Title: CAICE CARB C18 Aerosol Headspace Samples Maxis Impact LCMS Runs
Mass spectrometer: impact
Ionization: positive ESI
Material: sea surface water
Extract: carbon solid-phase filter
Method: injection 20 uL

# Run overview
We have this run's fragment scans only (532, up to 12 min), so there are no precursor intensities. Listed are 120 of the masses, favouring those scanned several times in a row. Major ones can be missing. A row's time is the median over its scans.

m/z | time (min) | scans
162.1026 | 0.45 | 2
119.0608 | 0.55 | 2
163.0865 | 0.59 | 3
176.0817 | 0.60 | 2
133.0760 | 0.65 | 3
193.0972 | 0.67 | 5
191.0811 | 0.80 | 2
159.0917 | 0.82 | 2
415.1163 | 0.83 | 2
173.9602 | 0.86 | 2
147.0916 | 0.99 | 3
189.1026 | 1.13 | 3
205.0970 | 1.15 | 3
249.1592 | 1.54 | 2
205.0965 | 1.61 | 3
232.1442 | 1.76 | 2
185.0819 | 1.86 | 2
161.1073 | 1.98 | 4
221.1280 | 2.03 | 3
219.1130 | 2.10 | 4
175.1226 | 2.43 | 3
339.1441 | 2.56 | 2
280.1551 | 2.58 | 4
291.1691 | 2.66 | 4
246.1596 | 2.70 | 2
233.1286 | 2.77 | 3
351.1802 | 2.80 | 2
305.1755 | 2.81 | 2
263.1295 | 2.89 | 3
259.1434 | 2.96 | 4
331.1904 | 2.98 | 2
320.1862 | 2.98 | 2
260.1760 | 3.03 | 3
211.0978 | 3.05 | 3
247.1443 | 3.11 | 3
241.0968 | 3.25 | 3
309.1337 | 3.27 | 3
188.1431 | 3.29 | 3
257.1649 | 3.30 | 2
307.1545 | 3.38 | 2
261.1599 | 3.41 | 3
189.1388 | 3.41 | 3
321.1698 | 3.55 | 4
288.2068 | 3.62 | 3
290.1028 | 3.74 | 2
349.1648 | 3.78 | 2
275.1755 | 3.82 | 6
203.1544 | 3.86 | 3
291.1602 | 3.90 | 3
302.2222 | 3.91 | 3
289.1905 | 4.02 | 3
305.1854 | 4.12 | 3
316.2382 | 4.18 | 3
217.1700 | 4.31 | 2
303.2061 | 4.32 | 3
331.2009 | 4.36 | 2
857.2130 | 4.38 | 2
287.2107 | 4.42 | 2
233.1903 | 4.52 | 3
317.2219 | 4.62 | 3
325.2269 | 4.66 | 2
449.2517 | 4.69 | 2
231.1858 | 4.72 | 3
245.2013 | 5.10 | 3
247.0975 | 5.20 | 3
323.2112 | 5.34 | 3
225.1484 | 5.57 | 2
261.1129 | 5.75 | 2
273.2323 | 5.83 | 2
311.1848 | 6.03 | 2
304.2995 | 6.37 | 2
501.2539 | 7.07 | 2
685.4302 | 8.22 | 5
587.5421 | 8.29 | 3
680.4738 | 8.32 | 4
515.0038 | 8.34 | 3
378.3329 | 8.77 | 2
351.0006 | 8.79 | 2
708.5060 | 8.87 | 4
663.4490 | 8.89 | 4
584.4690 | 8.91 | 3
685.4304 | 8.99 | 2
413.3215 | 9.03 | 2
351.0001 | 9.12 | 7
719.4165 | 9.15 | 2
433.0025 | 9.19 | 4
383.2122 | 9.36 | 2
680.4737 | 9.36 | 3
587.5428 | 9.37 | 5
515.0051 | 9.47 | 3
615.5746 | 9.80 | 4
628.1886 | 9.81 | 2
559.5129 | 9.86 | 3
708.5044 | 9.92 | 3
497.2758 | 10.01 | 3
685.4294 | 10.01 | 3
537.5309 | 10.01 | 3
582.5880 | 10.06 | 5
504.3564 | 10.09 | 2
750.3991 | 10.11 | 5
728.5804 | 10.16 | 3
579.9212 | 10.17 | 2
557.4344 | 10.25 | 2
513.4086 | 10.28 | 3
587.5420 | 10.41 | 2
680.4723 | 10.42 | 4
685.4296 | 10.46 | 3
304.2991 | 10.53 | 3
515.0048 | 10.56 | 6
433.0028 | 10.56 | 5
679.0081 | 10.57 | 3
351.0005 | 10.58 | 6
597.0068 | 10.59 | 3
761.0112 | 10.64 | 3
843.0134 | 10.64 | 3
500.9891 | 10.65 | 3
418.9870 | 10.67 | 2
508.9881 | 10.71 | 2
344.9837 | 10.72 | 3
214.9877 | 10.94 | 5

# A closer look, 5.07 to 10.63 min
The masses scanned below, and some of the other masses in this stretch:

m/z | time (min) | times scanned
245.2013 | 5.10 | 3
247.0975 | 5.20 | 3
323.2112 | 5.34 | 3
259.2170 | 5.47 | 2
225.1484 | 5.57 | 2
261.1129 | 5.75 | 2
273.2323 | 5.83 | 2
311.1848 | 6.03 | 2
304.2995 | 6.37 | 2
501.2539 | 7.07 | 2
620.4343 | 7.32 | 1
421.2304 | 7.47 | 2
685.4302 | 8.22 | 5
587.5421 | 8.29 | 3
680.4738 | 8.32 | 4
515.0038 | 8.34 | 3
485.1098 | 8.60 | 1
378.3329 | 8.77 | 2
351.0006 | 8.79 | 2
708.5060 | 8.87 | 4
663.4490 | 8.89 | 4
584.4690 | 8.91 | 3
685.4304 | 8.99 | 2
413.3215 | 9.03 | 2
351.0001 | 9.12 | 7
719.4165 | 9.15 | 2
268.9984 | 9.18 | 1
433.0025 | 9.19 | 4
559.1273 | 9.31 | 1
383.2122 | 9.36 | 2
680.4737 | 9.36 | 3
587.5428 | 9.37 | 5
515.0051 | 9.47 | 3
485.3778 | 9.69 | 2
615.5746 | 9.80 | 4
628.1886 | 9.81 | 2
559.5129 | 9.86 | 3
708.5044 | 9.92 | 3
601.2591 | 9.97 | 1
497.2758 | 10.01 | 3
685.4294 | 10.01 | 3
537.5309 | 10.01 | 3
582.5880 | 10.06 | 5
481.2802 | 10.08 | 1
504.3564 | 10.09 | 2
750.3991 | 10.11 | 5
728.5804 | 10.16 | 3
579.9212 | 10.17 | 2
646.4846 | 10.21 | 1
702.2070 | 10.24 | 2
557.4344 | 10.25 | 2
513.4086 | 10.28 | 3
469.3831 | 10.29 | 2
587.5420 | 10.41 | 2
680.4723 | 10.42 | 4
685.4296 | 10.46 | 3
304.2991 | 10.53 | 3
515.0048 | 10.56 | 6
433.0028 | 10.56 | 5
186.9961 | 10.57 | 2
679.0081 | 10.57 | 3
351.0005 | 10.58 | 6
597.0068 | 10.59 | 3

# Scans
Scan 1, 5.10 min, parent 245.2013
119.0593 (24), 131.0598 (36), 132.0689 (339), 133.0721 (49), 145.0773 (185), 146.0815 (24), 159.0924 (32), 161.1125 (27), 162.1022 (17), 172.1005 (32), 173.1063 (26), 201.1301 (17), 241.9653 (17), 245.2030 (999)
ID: [M+H]+ of C16H24N2; best candidate, uncertain: 2-nonyl-1H-benzimidazole, CCCCCCCCCc1nc2ccccc2[nH]1. Class: Benzimidazoles.
Fragment ions: 245.2030 precursor | 173.1063 C11H13N2+ (loss of C5H12) | 159.0924 C10H11N2+ (loss of C6H14) | 145.0773 C9H9N2+ | 131.0598 C8H7N2+ | 119.0593 C7H7N2+
Structure candidates for C16H24N2 [M+H]+, most likely first: 2-nonyl-1H-benzimidazole, CCCCCCCCCc1nc2ccccc2[nH]1 (0.65) | none of these (0.35)

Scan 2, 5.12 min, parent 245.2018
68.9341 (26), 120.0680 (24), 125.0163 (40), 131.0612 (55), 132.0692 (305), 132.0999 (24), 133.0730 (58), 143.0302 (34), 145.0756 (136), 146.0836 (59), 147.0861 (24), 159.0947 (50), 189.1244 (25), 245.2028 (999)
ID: [M+H]+ of C16H24N2; best candidate, uncertain: 2-nonyl-1H-benzimidazole, CCCCCCCCCc1nc2ccccc2[nH]1. Class: Benzimidazoles. A better scan would help confirm this.
Fragment ions: 245.2028 precursor | 145.0756 C9H9N2+ | 131.0612 C8H7N2+
Structure candidates for C16H24N2 [M+H]+, most likely first: 2-nonyl-1H-benzimidazole, CCCCCCCCCc1nc2ccccc2[nH]1 (0.62) | none of these (0.38)

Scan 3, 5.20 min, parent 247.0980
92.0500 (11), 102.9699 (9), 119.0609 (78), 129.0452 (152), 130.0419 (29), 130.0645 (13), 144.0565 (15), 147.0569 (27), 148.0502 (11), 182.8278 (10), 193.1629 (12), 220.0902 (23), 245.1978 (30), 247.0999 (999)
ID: Ion C15H11N4+, likely [M+H]+ of C15H10N4; structure open. A better scan would help confirm this.
Fragment ions: 247.0999 precursor | 144.0565 C8H6N3+ | 130.0645 C9H8N+ | 130.0419 C7H4N3+ | 129.0452 C8H5N2+ | 119.0609 C7H7N2+ | 92.0500 C6H6N+

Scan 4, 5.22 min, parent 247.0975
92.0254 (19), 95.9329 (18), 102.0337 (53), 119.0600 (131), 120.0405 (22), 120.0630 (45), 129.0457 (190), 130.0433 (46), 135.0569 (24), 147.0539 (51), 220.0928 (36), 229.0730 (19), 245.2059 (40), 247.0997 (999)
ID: Ion C15H11N4+, likely [M+H]+ of C15H10N4; structure open. A better scan would help confirm this.
Fragment ions: 247.0997 precursor | 129.0457 C8H5N2+ | 119.0600 C7H7N2+ | 102.0337 C7H4N+ | 92.0254 C4H2N3+

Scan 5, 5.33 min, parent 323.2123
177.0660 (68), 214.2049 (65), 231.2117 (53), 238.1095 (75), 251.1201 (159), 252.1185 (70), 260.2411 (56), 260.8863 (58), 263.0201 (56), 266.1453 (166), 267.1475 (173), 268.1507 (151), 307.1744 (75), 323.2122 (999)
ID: Tentative composition C21H27N2O+. A better scan would help confirm this.

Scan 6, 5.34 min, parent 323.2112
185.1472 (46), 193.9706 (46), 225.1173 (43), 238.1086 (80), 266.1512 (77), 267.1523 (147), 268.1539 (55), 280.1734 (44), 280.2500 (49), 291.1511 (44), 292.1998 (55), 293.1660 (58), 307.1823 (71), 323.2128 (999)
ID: Tentative composition C21H27N2O+.

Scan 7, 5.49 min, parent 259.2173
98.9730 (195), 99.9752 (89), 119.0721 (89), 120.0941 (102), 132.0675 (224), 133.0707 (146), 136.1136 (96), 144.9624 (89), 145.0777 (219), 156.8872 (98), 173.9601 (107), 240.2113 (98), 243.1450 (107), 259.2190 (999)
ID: Tentative composition C17H27N2+. A better scan would help confirm this.

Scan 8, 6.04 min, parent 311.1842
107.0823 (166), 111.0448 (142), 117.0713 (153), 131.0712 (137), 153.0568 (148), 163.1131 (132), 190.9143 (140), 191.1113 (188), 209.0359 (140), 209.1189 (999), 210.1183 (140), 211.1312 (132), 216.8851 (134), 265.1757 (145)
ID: Tentative composition C17H27O5+.

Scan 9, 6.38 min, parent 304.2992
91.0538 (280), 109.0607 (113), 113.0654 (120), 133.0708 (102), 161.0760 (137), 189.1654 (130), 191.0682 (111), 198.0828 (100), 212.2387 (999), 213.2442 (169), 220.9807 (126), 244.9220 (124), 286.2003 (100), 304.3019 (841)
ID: The ion is C21H38N+. Class: Benzene and substituted derivatives.
Fragment ions: 304.3019 precursor | 212.2387 C14H30N+ (loss of C7H8) | 189.1654 C14H21+ | 91.0538 C7H7+

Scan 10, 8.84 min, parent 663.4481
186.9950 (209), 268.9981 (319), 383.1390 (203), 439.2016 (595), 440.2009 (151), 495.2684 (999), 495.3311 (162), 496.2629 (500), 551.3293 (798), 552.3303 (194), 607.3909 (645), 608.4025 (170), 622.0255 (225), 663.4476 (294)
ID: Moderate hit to Tris(2,4-di-tert-butylphenyl)phosphate, CC(C)(C)c1ccc(OP(=O)(Oc2ccc(C(C)(C)C)cc2C(C)(C)C)Oc2ccc(C(C)(C)C)cc2C(C)(C)C)c(C(C)(C)C)c1; C42H63O4P as [M+H]+. The formula is firmer than the structure.
Fragment ions: 663.4476 precursor | 607.3909 C38H56O4P+ (loss of C4H8) | 551.3293 C34H48O4P+ | 495.2684 C30H40O4P+ | 439.2016 C26H32O4P+ | 383.1390 C22H24O4P+

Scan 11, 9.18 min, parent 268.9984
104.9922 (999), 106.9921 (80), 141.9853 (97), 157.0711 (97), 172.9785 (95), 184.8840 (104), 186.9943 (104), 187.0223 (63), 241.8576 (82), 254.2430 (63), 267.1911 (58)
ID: Probably not a sample metabolite as such: salt cluster ion, C6H9O6Na4+. A better scan would help confirm this.

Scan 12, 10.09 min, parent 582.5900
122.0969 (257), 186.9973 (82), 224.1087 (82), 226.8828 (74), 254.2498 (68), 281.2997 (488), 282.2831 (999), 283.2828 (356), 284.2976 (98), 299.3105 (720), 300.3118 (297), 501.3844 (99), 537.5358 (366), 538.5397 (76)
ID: Tentative composition C36H76N3O2+. A better scan would help confirm this. Much of the strong signal is not assigned to this ion.

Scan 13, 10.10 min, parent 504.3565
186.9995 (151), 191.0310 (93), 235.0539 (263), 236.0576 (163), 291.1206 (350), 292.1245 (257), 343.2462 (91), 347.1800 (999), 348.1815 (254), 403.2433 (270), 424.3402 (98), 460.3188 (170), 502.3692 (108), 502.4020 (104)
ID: Tentative composition C32H46N3O2+. Much of the strong signal is not assigned to this ion.

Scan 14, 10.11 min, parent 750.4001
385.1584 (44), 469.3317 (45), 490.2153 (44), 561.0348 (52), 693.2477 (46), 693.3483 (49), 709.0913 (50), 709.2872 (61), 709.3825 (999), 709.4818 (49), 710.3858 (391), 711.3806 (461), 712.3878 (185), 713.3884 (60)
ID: Formula candidates: C39H60NO13+ 0.09.

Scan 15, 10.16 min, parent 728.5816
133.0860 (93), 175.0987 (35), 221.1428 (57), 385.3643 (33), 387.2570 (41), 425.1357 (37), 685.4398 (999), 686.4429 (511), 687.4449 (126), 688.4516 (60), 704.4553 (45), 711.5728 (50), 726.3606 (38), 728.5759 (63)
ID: Tentative composition C38H82NO11+. Much of the strong signal is not assigned to this ion.

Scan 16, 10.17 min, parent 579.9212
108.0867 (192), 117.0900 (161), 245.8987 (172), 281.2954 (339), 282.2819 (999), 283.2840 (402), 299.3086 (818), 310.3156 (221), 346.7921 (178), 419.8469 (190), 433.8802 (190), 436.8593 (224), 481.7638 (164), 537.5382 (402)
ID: No confident match or formula.

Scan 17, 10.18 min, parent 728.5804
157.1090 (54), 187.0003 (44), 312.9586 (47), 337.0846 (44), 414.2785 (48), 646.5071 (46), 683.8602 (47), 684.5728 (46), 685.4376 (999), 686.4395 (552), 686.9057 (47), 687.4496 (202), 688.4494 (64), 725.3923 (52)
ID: Tentative composition C38H82NO11+. Much of the strong signal is not assigned to this ion.

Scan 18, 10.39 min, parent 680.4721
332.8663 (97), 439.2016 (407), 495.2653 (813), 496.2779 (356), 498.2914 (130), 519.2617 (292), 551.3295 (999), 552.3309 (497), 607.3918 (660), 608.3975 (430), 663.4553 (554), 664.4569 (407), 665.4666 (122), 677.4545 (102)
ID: Tentative composition C42H67NO4P+.
Fragment ions: 664.4569 C41H63NO4P+ (loss of CH4) | 663.4553 C42H64O4P+ (loss of NH3) | 607.3918 C38H56O4P+ (loss of C4H11N) | 551.3295 C34H48O4P+ | 495.2653 C30H40O4P+ | 439.2016 C26H32O4P+

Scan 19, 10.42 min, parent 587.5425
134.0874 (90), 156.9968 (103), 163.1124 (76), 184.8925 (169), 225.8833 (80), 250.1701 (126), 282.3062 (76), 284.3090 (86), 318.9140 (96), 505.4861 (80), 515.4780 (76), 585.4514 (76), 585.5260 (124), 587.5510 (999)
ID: Tentative composition C36H72N2NaO2+. This ion alone may not settle the call.

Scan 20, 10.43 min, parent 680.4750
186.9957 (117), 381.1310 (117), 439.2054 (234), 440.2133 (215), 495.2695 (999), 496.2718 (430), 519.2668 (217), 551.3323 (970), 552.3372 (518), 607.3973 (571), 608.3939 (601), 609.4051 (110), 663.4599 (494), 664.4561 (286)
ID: Tentative composition C42H67NO4P+. Class: Organic phosphoric acids and derivatives.
Fragment ions: 664.4561 C41H63NO4P+ (loss of CH4) | 663.4599 C42H64O4P+ (loss of NH3) | 609.4051 C38H58O4P+ (loss of C4H9N) | 607.3973 C38H56O4P+ (loss of C4H11N) | 551.3323 C34H48O4P+ | 495.2695 C30H40O4P+ | 439.2054 C26H32O4P+

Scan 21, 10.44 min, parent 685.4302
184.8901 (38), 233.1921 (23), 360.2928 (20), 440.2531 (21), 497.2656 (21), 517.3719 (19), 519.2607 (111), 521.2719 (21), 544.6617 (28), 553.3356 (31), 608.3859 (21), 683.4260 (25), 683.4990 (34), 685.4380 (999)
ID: Tentative composition C42H63NaO4P+. This ion alone may not settle the call.

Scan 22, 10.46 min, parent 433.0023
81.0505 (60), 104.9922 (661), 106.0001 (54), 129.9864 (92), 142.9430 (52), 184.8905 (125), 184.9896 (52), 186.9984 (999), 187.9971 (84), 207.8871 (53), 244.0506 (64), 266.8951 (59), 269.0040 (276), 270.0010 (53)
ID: Probably not a sample metabolite as such: salt cluster ion, C10H15O10Na6+. A better scan would help confirm this.

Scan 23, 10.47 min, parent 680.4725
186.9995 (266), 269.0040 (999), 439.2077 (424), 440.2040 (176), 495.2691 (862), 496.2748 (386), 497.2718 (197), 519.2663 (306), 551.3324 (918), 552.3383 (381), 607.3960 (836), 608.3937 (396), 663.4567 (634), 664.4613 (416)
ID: Tentative composition C42H67NO4P+. Class: Organic phosphoric acids and derivatives. A better scan would help confirm this.
Fragment ions: 663.4567 C42H64O4P+ (loss of NH3) | 607.3960 C38H56O4P+ (loss of C4H11N) | 551.3324 C34H48O4P+ | 495.2691 C30H40O4P+ | 439.2077 C26H32O4P+

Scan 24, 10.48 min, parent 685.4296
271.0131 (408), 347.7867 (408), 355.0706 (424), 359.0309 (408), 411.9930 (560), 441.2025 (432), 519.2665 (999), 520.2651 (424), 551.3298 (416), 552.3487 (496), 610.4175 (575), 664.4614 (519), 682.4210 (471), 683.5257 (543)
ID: Tentative composition C42H63NaO4P+. This ion alone may not settle the call.

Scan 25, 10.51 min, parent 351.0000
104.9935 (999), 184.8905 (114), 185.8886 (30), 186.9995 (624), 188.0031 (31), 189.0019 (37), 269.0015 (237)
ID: Probably not a sample metabolite as such: salt cluster ion, C8H12O8Na5+. A better scan would help confirm this.

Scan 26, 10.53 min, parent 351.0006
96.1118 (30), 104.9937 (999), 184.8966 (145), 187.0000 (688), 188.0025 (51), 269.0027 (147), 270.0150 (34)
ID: Probably not a sample metabolite as such: salt cluster ion, C8H12O8Na5+.

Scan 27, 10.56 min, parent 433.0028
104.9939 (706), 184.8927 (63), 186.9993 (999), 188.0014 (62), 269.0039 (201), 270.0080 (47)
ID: Probably not a sample metabolite as such: salt cluster ion, C10H15O10Na6+. A better scan would help confirm this.

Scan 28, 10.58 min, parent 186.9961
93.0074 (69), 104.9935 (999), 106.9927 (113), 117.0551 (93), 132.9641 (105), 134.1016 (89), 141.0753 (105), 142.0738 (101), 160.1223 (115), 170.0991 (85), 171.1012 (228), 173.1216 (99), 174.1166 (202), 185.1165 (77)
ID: Losses from the precursor: 3 H2O to 132.9641.

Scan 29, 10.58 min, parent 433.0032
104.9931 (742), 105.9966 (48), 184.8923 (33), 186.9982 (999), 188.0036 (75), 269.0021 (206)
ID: Probably not a sample metabolite as such: salt cluster ion, C10H15O10Na6+.

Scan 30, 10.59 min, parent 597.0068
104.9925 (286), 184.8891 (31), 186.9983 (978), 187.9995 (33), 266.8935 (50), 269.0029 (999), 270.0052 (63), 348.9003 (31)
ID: Probably not a sample metabolite as such: salt cluster ion, C14H21O14Na8+.

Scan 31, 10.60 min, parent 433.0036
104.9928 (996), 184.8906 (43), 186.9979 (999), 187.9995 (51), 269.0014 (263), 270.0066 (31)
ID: Probably not a sample metabolite as such: salt cluster ion, C10H15O10Na6+.

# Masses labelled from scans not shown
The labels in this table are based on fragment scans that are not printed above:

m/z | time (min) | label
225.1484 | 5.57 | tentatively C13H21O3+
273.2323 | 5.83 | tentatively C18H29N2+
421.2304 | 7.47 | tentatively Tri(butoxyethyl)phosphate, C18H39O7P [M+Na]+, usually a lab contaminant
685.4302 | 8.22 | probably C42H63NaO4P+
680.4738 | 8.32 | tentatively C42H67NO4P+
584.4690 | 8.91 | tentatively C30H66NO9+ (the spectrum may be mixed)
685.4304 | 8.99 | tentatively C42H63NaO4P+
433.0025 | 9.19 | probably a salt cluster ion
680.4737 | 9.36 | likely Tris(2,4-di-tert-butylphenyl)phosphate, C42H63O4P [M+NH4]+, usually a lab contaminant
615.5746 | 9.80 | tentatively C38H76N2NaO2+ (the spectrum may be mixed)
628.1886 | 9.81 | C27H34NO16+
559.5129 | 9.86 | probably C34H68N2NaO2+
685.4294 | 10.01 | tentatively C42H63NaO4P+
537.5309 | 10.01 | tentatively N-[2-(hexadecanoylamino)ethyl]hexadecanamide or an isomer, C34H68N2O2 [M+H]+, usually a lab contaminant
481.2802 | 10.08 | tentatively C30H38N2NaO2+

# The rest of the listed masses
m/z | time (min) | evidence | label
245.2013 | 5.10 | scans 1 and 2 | tentatively 2-nonyl-1H-benzimidazole, C16H24N2 [M+H]+
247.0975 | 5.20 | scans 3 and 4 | probably C15H10N4 [M+H]+
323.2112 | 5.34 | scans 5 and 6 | tentatively C21H27N2O+
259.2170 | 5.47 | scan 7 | tentatively C17H27N2+
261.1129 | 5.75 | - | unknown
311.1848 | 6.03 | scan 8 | tentatively C17H27O5+
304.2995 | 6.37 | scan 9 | C21H38N+
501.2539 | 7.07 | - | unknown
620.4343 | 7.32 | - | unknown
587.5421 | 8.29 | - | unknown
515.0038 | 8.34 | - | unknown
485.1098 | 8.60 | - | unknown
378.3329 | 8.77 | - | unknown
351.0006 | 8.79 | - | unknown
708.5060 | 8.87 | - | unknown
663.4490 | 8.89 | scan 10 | tentatively Tris(2,4-di-tert-butylphenyl)phosphate or an isomer, C42H63O4P [M+H]+, usually a lab contaminant
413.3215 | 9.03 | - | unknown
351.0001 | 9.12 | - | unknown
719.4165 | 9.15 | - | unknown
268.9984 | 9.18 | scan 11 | probably a salt cluster ion
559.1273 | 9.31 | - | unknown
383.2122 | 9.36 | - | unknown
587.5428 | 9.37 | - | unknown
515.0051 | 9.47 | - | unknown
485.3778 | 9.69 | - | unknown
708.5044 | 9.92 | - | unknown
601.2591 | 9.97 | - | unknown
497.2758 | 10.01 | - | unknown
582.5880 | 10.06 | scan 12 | tentatively C36H76N3O2+ (the spectrum may be mixed)
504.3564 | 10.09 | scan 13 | tentatively C32H46N3O2+ (the spectrum may be mixed)
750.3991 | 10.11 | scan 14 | unknown
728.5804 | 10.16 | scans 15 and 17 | tentatively C38H82NO11+ (the spectrum may be mixed)
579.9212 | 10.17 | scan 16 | unknown
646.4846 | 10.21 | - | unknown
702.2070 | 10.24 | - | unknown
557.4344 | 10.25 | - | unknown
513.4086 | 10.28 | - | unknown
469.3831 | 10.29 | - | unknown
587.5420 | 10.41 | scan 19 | tentatively C36H72N2NaO2+
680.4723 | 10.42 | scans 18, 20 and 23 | tentatively C42H67NO4P+
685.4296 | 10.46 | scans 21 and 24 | tentatively C42H63NaO4P+
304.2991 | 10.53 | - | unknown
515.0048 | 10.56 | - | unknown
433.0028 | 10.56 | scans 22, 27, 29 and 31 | probably a salt cluster ion
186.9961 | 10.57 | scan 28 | unknown
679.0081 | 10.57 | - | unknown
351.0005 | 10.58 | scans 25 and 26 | probably a salt cluster ion
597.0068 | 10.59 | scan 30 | probably a salt cluster ion